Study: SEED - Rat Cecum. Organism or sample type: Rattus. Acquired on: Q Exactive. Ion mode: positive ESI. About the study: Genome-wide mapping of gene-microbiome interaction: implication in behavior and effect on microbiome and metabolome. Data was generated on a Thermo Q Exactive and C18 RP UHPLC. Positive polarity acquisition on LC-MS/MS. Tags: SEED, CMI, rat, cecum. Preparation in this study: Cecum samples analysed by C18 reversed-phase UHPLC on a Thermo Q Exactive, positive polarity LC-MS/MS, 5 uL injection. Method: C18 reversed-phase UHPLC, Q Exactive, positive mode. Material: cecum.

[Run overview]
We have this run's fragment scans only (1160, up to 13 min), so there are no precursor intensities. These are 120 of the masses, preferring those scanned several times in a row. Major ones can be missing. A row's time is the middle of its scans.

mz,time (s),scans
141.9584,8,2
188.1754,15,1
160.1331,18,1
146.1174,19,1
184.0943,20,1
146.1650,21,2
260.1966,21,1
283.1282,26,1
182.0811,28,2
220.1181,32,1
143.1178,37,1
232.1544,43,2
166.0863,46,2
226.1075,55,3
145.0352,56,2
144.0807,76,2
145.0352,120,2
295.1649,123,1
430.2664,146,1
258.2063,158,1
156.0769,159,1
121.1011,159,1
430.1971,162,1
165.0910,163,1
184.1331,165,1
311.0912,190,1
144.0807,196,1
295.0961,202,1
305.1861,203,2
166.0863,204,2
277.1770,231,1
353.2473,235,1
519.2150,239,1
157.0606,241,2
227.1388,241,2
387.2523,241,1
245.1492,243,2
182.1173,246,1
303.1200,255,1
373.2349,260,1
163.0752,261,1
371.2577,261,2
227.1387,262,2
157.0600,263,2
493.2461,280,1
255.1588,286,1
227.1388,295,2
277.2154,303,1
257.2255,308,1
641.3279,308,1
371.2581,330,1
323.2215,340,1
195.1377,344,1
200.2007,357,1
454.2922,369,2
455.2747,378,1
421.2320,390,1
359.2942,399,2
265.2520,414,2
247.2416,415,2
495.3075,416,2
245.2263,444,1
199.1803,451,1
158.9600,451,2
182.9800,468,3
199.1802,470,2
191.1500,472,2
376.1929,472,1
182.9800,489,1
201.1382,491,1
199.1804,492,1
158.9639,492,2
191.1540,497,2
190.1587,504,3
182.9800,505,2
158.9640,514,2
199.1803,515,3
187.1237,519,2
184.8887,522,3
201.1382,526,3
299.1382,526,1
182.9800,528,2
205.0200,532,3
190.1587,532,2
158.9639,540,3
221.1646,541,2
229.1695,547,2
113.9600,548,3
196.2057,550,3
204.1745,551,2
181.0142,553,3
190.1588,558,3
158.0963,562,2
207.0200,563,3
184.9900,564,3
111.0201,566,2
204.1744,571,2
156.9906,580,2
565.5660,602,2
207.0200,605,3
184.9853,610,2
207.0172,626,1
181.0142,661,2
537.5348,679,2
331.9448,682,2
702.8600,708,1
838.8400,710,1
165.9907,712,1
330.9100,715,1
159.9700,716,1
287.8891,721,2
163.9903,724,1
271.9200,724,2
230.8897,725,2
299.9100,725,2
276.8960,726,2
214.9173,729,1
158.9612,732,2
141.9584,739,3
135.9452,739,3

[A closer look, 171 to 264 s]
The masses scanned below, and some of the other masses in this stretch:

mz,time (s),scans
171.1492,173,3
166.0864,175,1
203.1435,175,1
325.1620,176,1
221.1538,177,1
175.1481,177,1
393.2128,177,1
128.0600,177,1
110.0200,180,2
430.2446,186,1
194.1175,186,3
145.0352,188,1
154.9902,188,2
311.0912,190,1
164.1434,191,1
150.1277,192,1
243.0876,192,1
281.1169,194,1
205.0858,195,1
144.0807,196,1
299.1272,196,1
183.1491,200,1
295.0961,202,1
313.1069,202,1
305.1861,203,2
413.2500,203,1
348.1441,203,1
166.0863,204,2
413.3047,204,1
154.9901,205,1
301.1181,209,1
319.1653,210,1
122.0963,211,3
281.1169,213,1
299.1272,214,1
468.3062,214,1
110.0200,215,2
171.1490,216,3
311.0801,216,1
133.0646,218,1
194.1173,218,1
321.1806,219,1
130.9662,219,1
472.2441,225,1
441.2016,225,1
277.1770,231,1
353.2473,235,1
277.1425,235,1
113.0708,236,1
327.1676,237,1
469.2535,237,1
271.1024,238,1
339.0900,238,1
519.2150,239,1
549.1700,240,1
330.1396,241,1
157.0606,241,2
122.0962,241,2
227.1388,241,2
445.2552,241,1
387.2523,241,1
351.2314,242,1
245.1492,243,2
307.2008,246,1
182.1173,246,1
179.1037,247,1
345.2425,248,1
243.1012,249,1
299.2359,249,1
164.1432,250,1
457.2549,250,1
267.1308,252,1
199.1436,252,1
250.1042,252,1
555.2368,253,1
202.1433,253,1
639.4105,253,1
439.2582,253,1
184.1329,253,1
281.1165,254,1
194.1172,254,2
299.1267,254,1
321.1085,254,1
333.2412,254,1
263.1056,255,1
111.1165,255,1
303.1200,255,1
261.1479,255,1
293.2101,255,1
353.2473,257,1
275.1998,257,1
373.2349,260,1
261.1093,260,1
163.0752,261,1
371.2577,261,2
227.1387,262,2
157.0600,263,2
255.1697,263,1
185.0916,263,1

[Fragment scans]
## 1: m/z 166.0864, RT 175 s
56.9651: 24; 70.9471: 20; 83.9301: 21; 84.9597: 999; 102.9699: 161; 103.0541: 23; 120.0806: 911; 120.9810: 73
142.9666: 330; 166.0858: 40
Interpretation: Ion formula C9H12NO2+; adduct and structure open. Much of the strong signal is not assigned to this ion.

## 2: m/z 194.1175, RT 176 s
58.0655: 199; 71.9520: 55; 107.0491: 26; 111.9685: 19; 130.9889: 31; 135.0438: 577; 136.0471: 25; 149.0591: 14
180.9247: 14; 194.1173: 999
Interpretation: Tentatively (4-carboxyphenyl)methyl-trimethylazanium, C[N+](C)(C)Cc1ccc(C(=O)O)cc1 (C11H16NO2, [M]+). Confidence 0.57.
Assigned peaks:
  194.1173 precursor
  135.0438 C8H7O2+ (loss of C3H9N)
  107.0491 C7H7O+ (loss of C4H9NO)
  58.0655 C3H8N+
Structure candidates for C11H16NO2 [M]+, most likely first:
  (4-carboxyphenyl)methyl-trimethylazanium, C[N+](C)(C)Cc1ccc(C(=O)O)cc1, p=57%
  (3-carboxyphenyl)methyl-trimethylazanium, C[N+](C)(C)Cc1cccc(C(=O)O)c1, p=6%
  not listed, p=37%

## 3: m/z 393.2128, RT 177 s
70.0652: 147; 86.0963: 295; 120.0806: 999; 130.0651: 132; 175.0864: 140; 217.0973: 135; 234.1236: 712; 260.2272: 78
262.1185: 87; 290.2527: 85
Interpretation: Tentatively Asn-Phe-Leu, CC(C)CC(NC(=O)C(Cc1ccccc1)NC(=O)C(N)CC(N)=O)C(=O)O or a related isomer (C19H28N4O5, [M+H]+). Confidence 0.52. Class: Polypeptides.
Assigned peaks:
  262.1185 C13H16N3O3+
  234.1236 C12H16N3O2+
  217.0973 C12H13N2O2+
  175.0864 C10H11N2O+
  130.0651 C9H8N+
  120.0806 C8H10N+
  86.0963 C5H12N+
  70.0652 C4H8N+
Structure candidates for C19H28N4O5 [M+H]+, most likely first:
  Asn-Phe-Leu, CC(C)CC(NC(=O)C(Cc1ccccc1)NC(=O)C(N)CC(N)=O)C(=O)O, p=32%
  Asn-Phe-Ile, CCC(C)C(NC(=O)C(Cc1ccccc1)NC(=O)C(N)CC(N)=O)C(=O)O, p=9%
  not listed, p=59%

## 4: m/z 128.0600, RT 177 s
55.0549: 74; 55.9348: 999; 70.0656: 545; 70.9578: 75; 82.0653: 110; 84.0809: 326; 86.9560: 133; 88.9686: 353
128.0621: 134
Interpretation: Small ions: 82.0653 C5H8N+, 70.0656 C4H8N+.

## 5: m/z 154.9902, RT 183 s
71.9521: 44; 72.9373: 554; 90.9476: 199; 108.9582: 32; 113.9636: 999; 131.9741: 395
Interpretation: Likely inorganic or metal-containing ion. Confidence 0.80.

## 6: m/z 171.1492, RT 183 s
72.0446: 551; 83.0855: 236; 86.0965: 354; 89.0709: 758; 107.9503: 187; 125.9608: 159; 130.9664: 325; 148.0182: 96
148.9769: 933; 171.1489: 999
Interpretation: Ion formula probably C9H19N2O+. Confidence 0.86.
Assigned peaks:
  171.1489 precursor
  89.0709 C3H9N2O+ (loss of C6H10)
  86.0965 C5H12N+ (loss of C4H7NO)
  83.0855 C6H11+ (loss of C3H8N2O)
  72.0446 C3H6NO+ (loss of C6H13N)

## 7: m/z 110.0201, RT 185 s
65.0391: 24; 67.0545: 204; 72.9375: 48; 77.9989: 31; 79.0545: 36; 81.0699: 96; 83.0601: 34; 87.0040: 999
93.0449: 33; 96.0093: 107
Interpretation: Likely inorganic or metal-containing ion. A better scan would help confirm this. Confidence 0.90.

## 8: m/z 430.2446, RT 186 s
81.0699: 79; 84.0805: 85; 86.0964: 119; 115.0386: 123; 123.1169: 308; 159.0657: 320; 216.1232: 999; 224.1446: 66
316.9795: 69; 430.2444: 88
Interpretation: [M+H]+ of C21H35NO8, probably COC(=O)CCC(=O)OCCN1C(C)(C)CC(OC(=O)CCC(=O)OC)CC1(C)C. Confidence 0.75.
Assigned peaks:
  430.2444 precursor
  216.1232 C10H18NO4+
  159.0657 C7H11O4+ (*CCOC(=O)CCC(=O)OC)
  123.1169 C9H15+
  115.0386 C5H7O3+ (*C(=O)CCC(=O)OC)
  86.0964 C5H12N+
  84.0805 C5H10N+ tetrahydropyridinium (piperidine type)
  81.0699 C6H9+
Structure candidates for C21H35NO8 [M+H]+, most likely first:
  COC(=O)CCC(=O)OCCN1C(C)(C)CC(OC(=O)CCC(=O)OC)CC1(C)C, p=75%
  not listed, p=25%

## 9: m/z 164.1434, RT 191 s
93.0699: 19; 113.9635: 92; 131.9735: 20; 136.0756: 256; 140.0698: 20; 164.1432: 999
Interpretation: Ion formula C11H18N+; adduct and structure open. A better scan would help confirm this.

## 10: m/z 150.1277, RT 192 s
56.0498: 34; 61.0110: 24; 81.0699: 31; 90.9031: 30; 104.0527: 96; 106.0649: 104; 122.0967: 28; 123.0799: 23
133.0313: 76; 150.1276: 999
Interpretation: Ion formula C10H16N+; adduct and structure open.

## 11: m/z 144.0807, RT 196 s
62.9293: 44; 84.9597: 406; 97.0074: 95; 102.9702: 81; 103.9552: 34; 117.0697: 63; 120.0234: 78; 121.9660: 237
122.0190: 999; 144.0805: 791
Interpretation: Ion formula C10H10N+; adduct and structure open. May be an in-source fragment. Much of the strong signal is not assigned to this ion.

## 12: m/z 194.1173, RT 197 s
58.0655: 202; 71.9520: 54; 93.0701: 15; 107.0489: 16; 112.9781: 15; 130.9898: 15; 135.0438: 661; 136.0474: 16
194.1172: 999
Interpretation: Tentatively (4-carboxyphenyl)methyl-trimethylazanium, C[N+](C)(C)Cc1ccc(C(=O)O)cc1 (C11H16NO2, [M]+). Confidence 0.57.
Assigned peaks:
  194.1172 precursor
  135.0438 C8H7O2+ (loss of C3H9N)
  58.0655 C3H8N+
Structure candidates for C11H16NO2 [M]+, most likely first:
  (4-carboxyphenyl)methyl-trimethylazanium, C[N+](C)(C)Cc1ccc(C(=O)O)cc1, p=57%
  (3-carboxyphenyl)methyl-trimethylazanium, C[N+](C)(C)Cc1cccc(C(=O)O)c1, p=6%
  not listed, p=37%

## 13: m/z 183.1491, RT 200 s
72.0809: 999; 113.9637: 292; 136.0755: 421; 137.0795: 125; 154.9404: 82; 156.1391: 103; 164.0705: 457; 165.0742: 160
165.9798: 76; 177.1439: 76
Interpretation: Ion formula C10H19N2O+; adduct and structure open. Much of the strong signal is not assigned to this ion.

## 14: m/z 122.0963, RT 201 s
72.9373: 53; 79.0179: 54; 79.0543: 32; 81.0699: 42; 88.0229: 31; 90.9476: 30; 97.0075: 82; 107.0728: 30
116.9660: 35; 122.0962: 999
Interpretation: Ion formula C8H12N+; adduct and structure open. A better scan would help confirm this.

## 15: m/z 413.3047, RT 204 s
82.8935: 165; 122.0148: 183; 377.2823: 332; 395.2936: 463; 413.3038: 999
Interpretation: C27H41O3+; most likely C27H40O3 as [M+H]+. No structure assigned. Confidence 0.74. Class: Steroids and steroid derivatives.
Assigned peaks:
  413.3038 precursor
  395.2936 C27H39O2+ (loss of H2O)
  377.2823 C27H37O+ (loss of 2 H2O)
Structure candidates, most likely first:
  CC(C)C(O)CCC(C)C1CCC2C3C=CC4=CC(=O)C5OC5C4(C)C3CCC12C as [M+H]+, p=6%
  2,22-dideoxy-3-dehydroecdysone, CC(CCCC(C)(C)O)C1CCC2(O)C3=CC(=O)C4CC(=O)CCC4(C)C3CCC12C as [M+H-H2O]+, p=4%
  not listed, p=90%

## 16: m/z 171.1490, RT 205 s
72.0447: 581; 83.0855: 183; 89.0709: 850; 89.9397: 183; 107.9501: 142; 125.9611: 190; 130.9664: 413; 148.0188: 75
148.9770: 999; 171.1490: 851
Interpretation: Ion formula probably C9H19N2O+.

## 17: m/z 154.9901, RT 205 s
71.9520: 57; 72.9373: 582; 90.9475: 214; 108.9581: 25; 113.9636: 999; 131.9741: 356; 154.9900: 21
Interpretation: Likely inorganic or metal-containing ion. Confidence 0.80.

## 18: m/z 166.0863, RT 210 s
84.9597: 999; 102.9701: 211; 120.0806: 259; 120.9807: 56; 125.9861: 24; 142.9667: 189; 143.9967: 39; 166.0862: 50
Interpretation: Ion formula C9H12NO2+; adduct and structure open. Much of the strong signal is not assigned to this ion.

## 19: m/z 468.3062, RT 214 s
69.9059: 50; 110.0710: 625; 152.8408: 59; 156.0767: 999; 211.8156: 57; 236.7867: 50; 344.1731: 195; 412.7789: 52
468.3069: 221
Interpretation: Ion formula probably C24H42N3O6+. Confidence 0.65.
Assigned peaks:
  468.3069 precursor
  156.0767 C6H10N3O2+
  110.0710 C5H8N3+

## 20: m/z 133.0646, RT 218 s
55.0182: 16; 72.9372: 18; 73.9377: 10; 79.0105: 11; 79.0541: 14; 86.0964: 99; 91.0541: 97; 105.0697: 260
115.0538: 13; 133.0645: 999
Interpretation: Mass differences fit CO to 105.0697, C2H2O to 91.0541. Small ions: 105.0697 C8H9+, 91.0541 C7H7+, 86.0964 C5H12N+, 79.0541 C6H7+, 55.0182 C3H3O+.

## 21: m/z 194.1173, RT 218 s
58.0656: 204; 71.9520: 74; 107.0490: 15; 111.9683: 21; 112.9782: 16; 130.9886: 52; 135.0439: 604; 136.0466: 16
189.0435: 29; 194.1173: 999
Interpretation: C11H16NO2+; most likely C11H16NO2 as [M]+. No structure assigned. Confidence 0.80.
Assigned peaks:
  194.1173 precursor
  135.0439 C8H7O2+ (loss of C3H9N)
  58.0656 C3H8N+
Structure candidates for C11H16NO2 [M]+, most likely first:
  (4-carboxyphenyl)methyl-trimethylazanium, C[N+](C)(C)Cc1ccc(C(=O)O)cc1, p=48%
  (3-carboxyphenyl)methyl-trimethylazanium, C[N+](C)(C)Cc1cccc(C(=O)O)c1, p=3%
  not listed, p=49%

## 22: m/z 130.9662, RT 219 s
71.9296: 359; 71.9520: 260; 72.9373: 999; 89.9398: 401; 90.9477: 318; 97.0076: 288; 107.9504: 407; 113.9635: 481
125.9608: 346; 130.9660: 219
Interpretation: Likely inorganic or metal-containing ion. Confidence 0.80.

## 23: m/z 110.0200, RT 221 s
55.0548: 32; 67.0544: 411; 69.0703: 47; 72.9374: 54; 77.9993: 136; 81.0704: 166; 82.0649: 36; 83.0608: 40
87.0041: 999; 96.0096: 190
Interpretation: Likely inorganic or metal-containing ion. A better scan would help confirm this. Confidence 0.90.

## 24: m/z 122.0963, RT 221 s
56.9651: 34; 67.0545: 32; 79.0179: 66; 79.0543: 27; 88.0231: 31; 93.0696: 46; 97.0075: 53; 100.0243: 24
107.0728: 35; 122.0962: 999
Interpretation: Ion formula C8H12N+; adduct and structure open.

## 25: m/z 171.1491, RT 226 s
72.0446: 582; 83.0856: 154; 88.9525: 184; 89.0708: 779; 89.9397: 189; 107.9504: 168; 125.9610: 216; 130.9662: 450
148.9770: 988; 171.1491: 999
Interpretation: Ion formula probably C9H19N2O+.

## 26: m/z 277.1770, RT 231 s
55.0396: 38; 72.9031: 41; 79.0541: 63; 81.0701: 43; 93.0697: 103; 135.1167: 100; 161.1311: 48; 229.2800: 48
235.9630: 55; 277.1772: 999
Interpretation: Ion formula probably C15H26NaO3+. Confidence 0.50.
Assigned peaks:
  277.1772 precursor
  135.1167 C10H15+
  93.0697 C7H9+
  81.0701 C6H9+
  79.0541 C6H7+

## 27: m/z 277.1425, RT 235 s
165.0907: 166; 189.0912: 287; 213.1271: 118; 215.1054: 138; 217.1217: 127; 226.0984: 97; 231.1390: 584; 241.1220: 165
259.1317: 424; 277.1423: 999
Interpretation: C16H21O4+; most likely C16H20O4 as [M+H]+. No structure assigned. Confidence 0.81.
Assigned peaks:
  277.1423 precursor
  259.1317 C16H19O3+ (loss of H2O)
  241.1220 C16H17O2+ (loss of 2 H2O)
  226.0984 C15H14O2+•
  217.1217 C14H17O2+ (loss of C2H4O2)
  213.1271 C15H17O+ (loss of CH2O2 + H2O)
  189.0912 C12H13O2+ (loss of C4H8O2)
  165.0907 C10H13O2+
Structure candidates, most likely first:
  CC1=C(C)C(=O)C(CCC2(C)CCC(=O)O2)=C(C)C1=O as [M+H]+, p=21%
  CC(=CCC1=C(C)C(=O)C(C)=C(C)C1=O)CCC(=O)O as [M+H]+, p=16%
  Tocopheronic acid, CC1=C(C)C(=O)C(CCC(C)(O)CCC(=O)O)=C(C)C1=O as [M+H-H2O]+, p=7%
  not listed, p=56%

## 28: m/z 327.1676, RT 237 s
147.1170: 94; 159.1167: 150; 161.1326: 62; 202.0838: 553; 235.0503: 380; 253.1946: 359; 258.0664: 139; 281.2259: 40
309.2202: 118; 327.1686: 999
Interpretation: Ion formula probably C17H24N2NaO3+. A better scan would help confirm this.

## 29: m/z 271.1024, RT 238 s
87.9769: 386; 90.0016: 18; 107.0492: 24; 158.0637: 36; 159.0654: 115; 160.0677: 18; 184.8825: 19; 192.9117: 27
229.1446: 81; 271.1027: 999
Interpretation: Not annotated.

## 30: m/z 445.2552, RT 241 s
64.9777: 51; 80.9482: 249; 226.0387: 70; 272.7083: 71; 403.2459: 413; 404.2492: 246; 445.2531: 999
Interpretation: Ion formula probably C24H38NaO6+.

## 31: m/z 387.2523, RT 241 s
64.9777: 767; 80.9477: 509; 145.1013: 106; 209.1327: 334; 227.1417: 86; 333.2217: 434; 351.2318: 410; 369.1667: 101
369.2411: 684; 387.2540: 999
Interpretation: Ion formula C24H35O4+; adduct and structure open. Confidence 0.99. Class: Steroids and steroid derivatives.
Assigned peaks:
  387.2540 precursor
  369.2411 C24H33O3+ (loss of H2O)
  351.2318 C24H31O2+ (loss of 2 H2O)
  333.2217 C24H29O+ (loss of 3 H2O)
  209.1327 C16H17+
  145.1013 C11H13+

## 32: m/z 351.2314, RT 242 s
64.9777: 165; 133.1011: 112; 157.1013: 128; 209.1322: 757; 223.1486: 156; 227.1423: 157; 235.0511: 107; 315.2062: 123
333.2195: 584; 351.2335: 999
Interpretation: Ion formula probably C24H31O2+. Confidence 0.73.
Assigned peaks:
  351.2335 precursor
  227.1423 C16H19O+
  223.1486 C17H19+
  209.1322 C16H17+
  157.1013 C12H13+
  133.1011 C10H13+
Structure candidates for C24H34O4 [M+H-2H2O]+, most likely first:
  12alpha-hydroxy-3-oxochola-4,6-dien-24-oate, CC(CCC(=O)O)C1CCC2C3C=CC4=CC(=O)CCC4(C)C3CC(O)C12C, p=14%
  not listed, p=86%

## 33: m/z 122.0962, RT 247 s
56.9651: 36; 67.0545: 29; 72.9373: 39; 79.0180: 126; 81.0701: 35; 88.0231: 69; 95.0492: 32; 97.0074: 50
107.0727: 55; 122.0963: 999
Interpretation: C8H12N+; most likely C8H11N as [M+H]+. No structure assigned.

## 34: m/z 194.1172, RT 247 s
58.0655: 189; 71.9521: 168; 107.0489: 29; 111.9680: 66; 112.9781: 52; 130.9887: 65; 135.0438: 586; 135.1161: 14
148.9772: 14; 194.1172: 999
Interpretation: C11H16NO2+; most likely C11H16NO2 as [M]+. No structure assigned. Confidence 0.81.
Assigned peaks:
  194.1172 precursor
  135.0438 C8H7O2+ (loss of C3H9N)
  107.0489 C7H7O+ (loss of C4H9NO)
  58.0655 C3H8N+
Structure candidates for C11H16NO2 [M]+, most likely first:
  (4-carboxyphenyl)methyl-trimethylazanium, C[N+](C)(C)Cc1ccc(C(=O)O)cc1, p=48%
  (3-carboxyphenyl)methyl-trimethylazanium, C[N+](C)(C)Cc1cccc(C(=O)O)c1, p=3%
  not listed, p=49%

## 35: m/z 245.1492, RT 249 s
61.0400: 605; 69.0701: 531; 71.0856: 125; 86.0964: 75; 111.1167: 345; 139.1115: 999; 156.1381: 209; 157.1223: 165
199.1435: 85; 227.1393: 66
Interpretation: Tentatively 2-(carbamoylcarbamoyl)-2-ethyl-3-methylhexanoic acid, CCCC(C)C(CC)(C(=O)O)C(=O)NC(N)=O (C11H20N2O4, [M+H]+). Confidence 0.67. Class: Carboxylic acids and derivatives.
Assigned peaks:
  227.1393 C11H19N2O3+ (loss of H2O)
  199.1435 C10H19N2O2+ (loss of CH2O2)
  157.1223 C9H17O2+ (loss of C2H4N2O2)
  156.1381 C9H18NO+ (loss of C2H3NO3)
  139.1115 C9H15O+
  111.1167 C8H15+
  86.0964 C5H12N+
  71.0856 C5H11+
  69.0701 C5H9+
Structure candidates for C11H20N2O4 [M+H]+, most likely first:
  2-(carbamoylcarbamoyl)-2-ethyl-3-methylhexanoic acid, CCCC(C)C(CC)(C(=O)O)C(=O)NC(N)=O, p=67%
  not listed, p=33%

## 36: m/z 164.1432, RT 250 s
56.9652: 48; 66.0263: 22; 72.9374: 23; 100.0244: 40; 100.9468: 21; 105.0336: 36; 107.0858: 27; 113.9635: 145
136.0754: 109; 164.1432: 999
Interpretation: Ion formula probably C11H18N+.

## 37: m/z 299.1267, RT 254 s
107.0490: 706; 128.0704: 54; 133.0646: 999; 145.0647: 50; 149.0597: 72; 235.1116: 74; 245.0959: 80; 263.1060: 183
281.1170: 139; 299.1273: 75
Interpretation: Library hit: Enterolactone; C18H18O4; [M+H]+; O=C1OCC(Cc2cccc(O)c2)C1Cc1cccc(O)c1.
Assigned peaks:
  299.1273 precursor
  281.1170 C18H17O3+ (loss of H2O)
  263.1060 C18H15O2+ (loss of 2 H2O)
  245.0959 C18H13O+ (loss of 3 H2O)
  235.1116 C17H15O+ (loss of CH2O2 + H2O)
  149.0597 C9H9O2+
  145.0647 C10H9O+
  133.0646 C9H9O+
  107.0490 C7H7O+ (*Cc1cccc(O)c1)

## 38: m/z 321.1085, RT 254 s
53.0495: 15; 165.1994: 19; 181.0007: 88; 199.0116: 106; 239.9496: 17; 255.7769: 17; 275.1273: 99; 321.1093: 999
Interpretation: Elutes with scan 37, and together they fit one molecule, C18H18O4, as [M+H]+ there and [M+Na]+ here. The ion is then C18H18NaO4+.

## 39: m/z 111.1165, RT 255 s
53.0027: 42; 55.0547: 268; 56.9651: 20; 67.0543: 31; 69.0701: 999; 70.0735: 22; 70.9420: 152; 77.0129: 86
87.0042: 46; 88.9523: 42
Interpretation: C8H15+; most likely C8H16O as [M+H-H2O]+. No structure assigned. A better scan would help confirm this. Confidence 0.83.
Assigned peaks:
  69.0701 C5H9+ (loss of C3H6)
  55.0547 C4H7+ (loss of C4H8)
Structure candidates for C8H16O [M+H-H2O]+, most likely first:
  1-Octen-3-ol, C=CC(O)CCCCC, p=8%
  2-Octen-4-ol, CC=CC(O)CCCC, p=5%
  3-methylhept-1-en-3-ol, C=CC(C)(O)CCCC, p=3%
  not listed, p=84%

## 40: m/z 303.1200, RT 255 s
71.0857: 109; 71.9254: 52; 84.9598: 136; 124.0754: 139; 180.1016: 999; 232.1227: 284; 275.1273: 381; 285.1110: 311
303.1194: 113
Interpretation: Ion formula probably C15H20NaO5+. Another ion of the same compound would help confirm this.

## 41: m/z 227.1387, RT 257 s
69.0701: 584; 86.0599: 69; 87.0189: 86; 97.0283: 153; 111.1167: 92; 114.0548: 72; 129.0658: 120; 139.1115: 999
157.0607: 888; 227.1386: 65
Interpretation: [M+H]+ of C11H18N2O3, probably pentobarbital, CCCC(C)C1(CC)C(=O)NC(=O)NC1=O. Confidence 0.80. Class: Diazines.
Assigned peaks:
  227.1386 precursor
  157.0607 C6H9N2O3+ (*C1(CC)C(=O)NC(=O)NC1=O)
  139.1115 C9H15O+ (loss of C2H4N2O2)
  129.0658 C5H9N2O2+ (loss of C6H10O)
  114.0548 C5H8NO2+
  111.1167 C8H15+
  97.0283 C5H5O2+
  87.0189 C2H3N2O2+
  86.0599 C4H8NO+
  69.0701 C5H9+
Structure candidates for C11H18N2O3 [M+H]+, most likely first:
  pentobarbital, CCCC(C)C1(CC)C(=O)NC(=O)NC1=O, p=80%
  5-ethyl-5-pentan-3-yl-1,3-diazinane-2,4,6-trione, CCC(CC)C1(CC)C(=O)NC(=O)NC1=O, p=4%
  Amobarbital, CCC1(CCC(C)C)C(=O)N=C(O)NC1=O, p=3%
  not listed, p=13%

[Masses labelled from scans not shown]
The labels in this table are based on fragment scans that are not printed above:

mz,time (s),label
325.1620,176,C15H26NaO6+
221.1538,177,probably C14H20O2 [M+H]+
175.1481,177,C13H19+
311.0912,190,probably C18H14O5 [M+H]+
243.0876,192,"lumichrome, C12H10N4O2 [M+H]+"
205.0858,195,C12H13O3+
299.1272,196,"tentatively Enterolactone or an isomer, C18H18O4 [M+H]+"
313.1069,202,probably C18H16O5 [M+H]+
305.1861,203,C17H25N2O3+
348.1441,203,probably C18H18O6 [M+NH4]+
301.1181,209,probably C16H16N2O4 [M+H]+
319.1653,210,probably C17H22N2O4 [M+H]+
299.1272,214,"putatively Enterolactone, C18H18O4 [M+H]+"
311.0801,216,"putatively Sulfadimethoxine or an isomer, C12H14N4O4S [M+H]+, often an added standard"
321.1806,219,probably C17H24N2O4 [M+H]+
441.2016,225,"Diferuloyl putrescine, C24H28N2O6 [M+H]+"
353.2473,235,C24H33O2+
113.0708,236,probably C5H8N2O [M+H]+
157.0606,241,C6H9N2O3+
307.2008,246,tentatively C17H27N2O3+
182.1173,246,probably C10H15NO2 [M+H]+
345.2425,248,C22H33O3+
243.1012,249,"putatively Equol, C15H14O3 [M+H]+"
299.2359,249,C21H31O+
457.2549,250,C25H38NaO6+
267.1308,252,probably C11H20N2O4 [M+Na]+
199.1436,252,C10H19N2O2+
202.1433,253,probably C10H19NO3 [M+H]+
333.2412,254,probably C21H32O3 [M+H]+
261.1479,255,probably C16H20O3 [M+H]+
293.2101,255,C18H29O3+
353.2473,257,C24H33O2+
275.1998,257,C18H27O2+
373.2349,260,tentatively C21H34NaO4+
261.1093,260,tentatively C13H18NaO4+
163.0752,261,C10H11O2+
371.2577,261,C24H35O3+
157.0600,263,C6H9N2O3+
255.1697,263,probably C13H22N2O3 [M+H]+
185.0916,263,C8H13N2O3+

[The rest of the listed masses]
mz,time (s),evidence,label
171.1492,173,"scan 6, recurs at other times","tentatively C9H19N2O+ (perhaps background, or a peak's tail)"
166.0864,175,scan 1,probably C9H12NO2+ (the spectrum may be mixed)
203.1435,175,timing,probably [M+H-H2O]+ of the molecule that gives 221.1538 (C14H20O2)
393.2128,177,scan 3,"tentatively Asn-Phe-Leu or an isomer, C19H28N4O5 [M+H]+"
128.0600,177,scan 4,not assigned
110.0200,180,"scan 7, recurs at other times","probably an inorganic or metal-containing ion (perhaps background, or a peak's tail)"
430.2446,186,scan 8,"likely COC(=O)CCC(=O)OCCN1C(C)(C)CC(OC(=O)CCC(=O)OC)CC1(C)C, C21H35NO8 [M+H]+, usually a lab contaminant"
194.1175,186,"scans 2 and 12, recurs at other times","tentatively (4-carboxyphenyl)methyl-trimethylazanium, C11H16NO2 [M]+, usually a lab contaminant (perhaps background, or a peak's tail)"
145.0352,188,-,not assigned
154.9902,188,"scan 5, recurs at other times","probably an inorganic or metal-containing ion (perhaps background, or a peak's tail)"
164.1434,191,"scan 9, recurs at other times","probably C11H18N+ (perhaps background, or a peak's tail)"
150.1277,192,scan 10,probably C10H16N+
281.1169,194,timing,probably [M+H-H2O]+ of the molecule that gives 299.1272 (tentatively Enterolactone or an isomer)
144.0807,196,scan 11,probably C10H10N+ (the spectrum may be mixed)
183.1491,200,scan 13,probably C10H19N2O+ (the spectrum may be mixed)
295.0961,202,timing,probably [M+H-H2O]+ of the molecule that gives 313.1069 (C18H16O5)
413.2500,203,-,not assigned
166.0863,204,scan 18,probably C9H12NO2+ (the spectrum may be mixed)
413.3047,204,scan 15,probably C27H40O3 [M+H]+
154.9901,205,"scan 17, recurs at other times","probably an inorganic or metal-containing ion (perhaps background, or a peak's tail)"
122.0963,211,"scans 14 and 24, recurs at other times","probably C8H12N+ (perhaps background, or a peak's tail)"
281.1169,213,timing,probably [M+H-H2O]+ of the molecule that gives 299.1272 (putatively Enterolactone)
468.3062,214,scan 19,tentatively C24H42N3O6+
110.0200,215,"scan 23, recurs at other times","probably an inorganic or metal-containing ion (perhaps background, or a peak's tail)"
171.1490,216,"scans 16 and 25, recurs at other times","tentatively C9H19N2O+ (perhaps background, or a peak's tail)"
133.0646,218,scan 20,not assigned
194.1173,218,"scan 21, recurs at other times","probably C11H16NO2 [M]+ (perhaps background, or a peak's tail)"
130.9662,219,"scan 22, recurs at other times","probably an inorganic or metal-containing ion (perhaps background, or a peak's tail)"
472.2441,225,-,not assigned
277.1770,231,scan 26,tentatively C15H26NaO3+
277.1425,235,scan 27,probably C16H20O4 [M+H]+
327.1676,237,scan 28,tentatively C17H24N2NaO3+
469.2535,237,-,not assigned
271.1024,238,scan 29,not assigned
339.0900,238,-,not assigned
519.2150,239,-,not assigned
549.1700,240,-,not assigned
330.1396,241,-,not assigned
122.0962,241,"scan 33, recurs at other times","probably C8H11N [M+H]+ (perhaps background, or a peak's tail)"
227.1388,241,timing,probably [M+H-H2O]+ of the molecule that gives 245.1492 (C11H20N2O4)
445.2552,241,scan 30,tentatively C24H38NaO6+
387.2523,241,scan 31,C24H35O4+
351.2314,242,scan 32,tentatively C24H31O2+
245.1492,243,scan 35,"tentatively 2-(carbamoylcarbamoyl)-2-ethyl-3-methylhexanoic acid, C11H20N2O4 [M+H]+"
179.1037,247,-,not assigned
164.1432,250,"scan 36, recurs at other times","tentatively C11H18N+ (perhaps background, or a peak's tail)"
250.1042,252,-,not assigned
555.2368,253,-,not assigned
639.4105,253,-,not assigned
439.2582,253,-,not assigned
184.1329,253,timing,probably [M+H-H2O]+ of the molecule that gives 202.1433 (C10H19NO3)
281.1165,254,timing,probably [M+H-H2O]+ of the molecule that gives 299.1267 (putatively Enterolactone)
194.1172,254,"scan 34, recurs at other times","probably C11H16NO2 [M]+ (perhaps background, or a peak's tail)"
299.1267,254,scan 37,"putatively Enterolactone, C18H18O4 [M+H]+"
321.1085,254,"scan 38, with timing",probably [M+Na]+ of the molecule that gives 299.1267 (putatively Enterolactone)
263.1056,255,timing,probably [M+H-2H2O]+ of the molecule that gives 299.1267 (putatively Enterolactone)
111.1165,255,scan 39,probably C8H16O [M+H-H2O]+
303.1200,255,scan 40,tentatively C15H20NaO5+
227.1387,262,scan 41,"likely pentobarbital, C11H18N2O3 [M+H]+"

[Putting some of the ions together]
- At 177 s, 2 masses probably come from one molecule, C14H20O2: 221.1538 [M+H]+ and 203.1435 [M+H-H2O]+.
- At 196 s, 2 masses probably come from one molecule, tentatively Enterolactone or an isomer (C18H18O4): 299.1272 [M+H]+ and 281.1169 [M+H-H2O]+.
- At 202 s, 2 masses probably come from one molecule, C18H16O5: 313.1069 [M+H]+ and 295.0961 [M+H-H2O]+.
- At 214 s, 2 masses probably come from one molecule, putatively Enterolactone (C18H18O4): 299.1272 [M+H]+ and 281.1169 [M+H-H2O]+.
- At 243 s, 2 masses probably come from one molecule, tentatively 2-(carbamoylcarbamoyl)-2-ethyl-3-methylhexanoic acid (C11H20N2O4): 245.1492 [M+H]+ and 227.1388 [M+H-H2O]+.
- At 253 s, 2 masses probably come from one molecule, C10H19NO3: 202.1433 [M+H]+ and 184.1329 [M+H-H2O]+.
- At 254 s, 4 masses probably come from one molecule, putatively Enterolactone (C18H18O4): 299.1267 [M+H]+, 321.1085 [M+Na]+, 281.1165 [M+H-H2O]+ and 263.1056 [M+H-2H2O]+.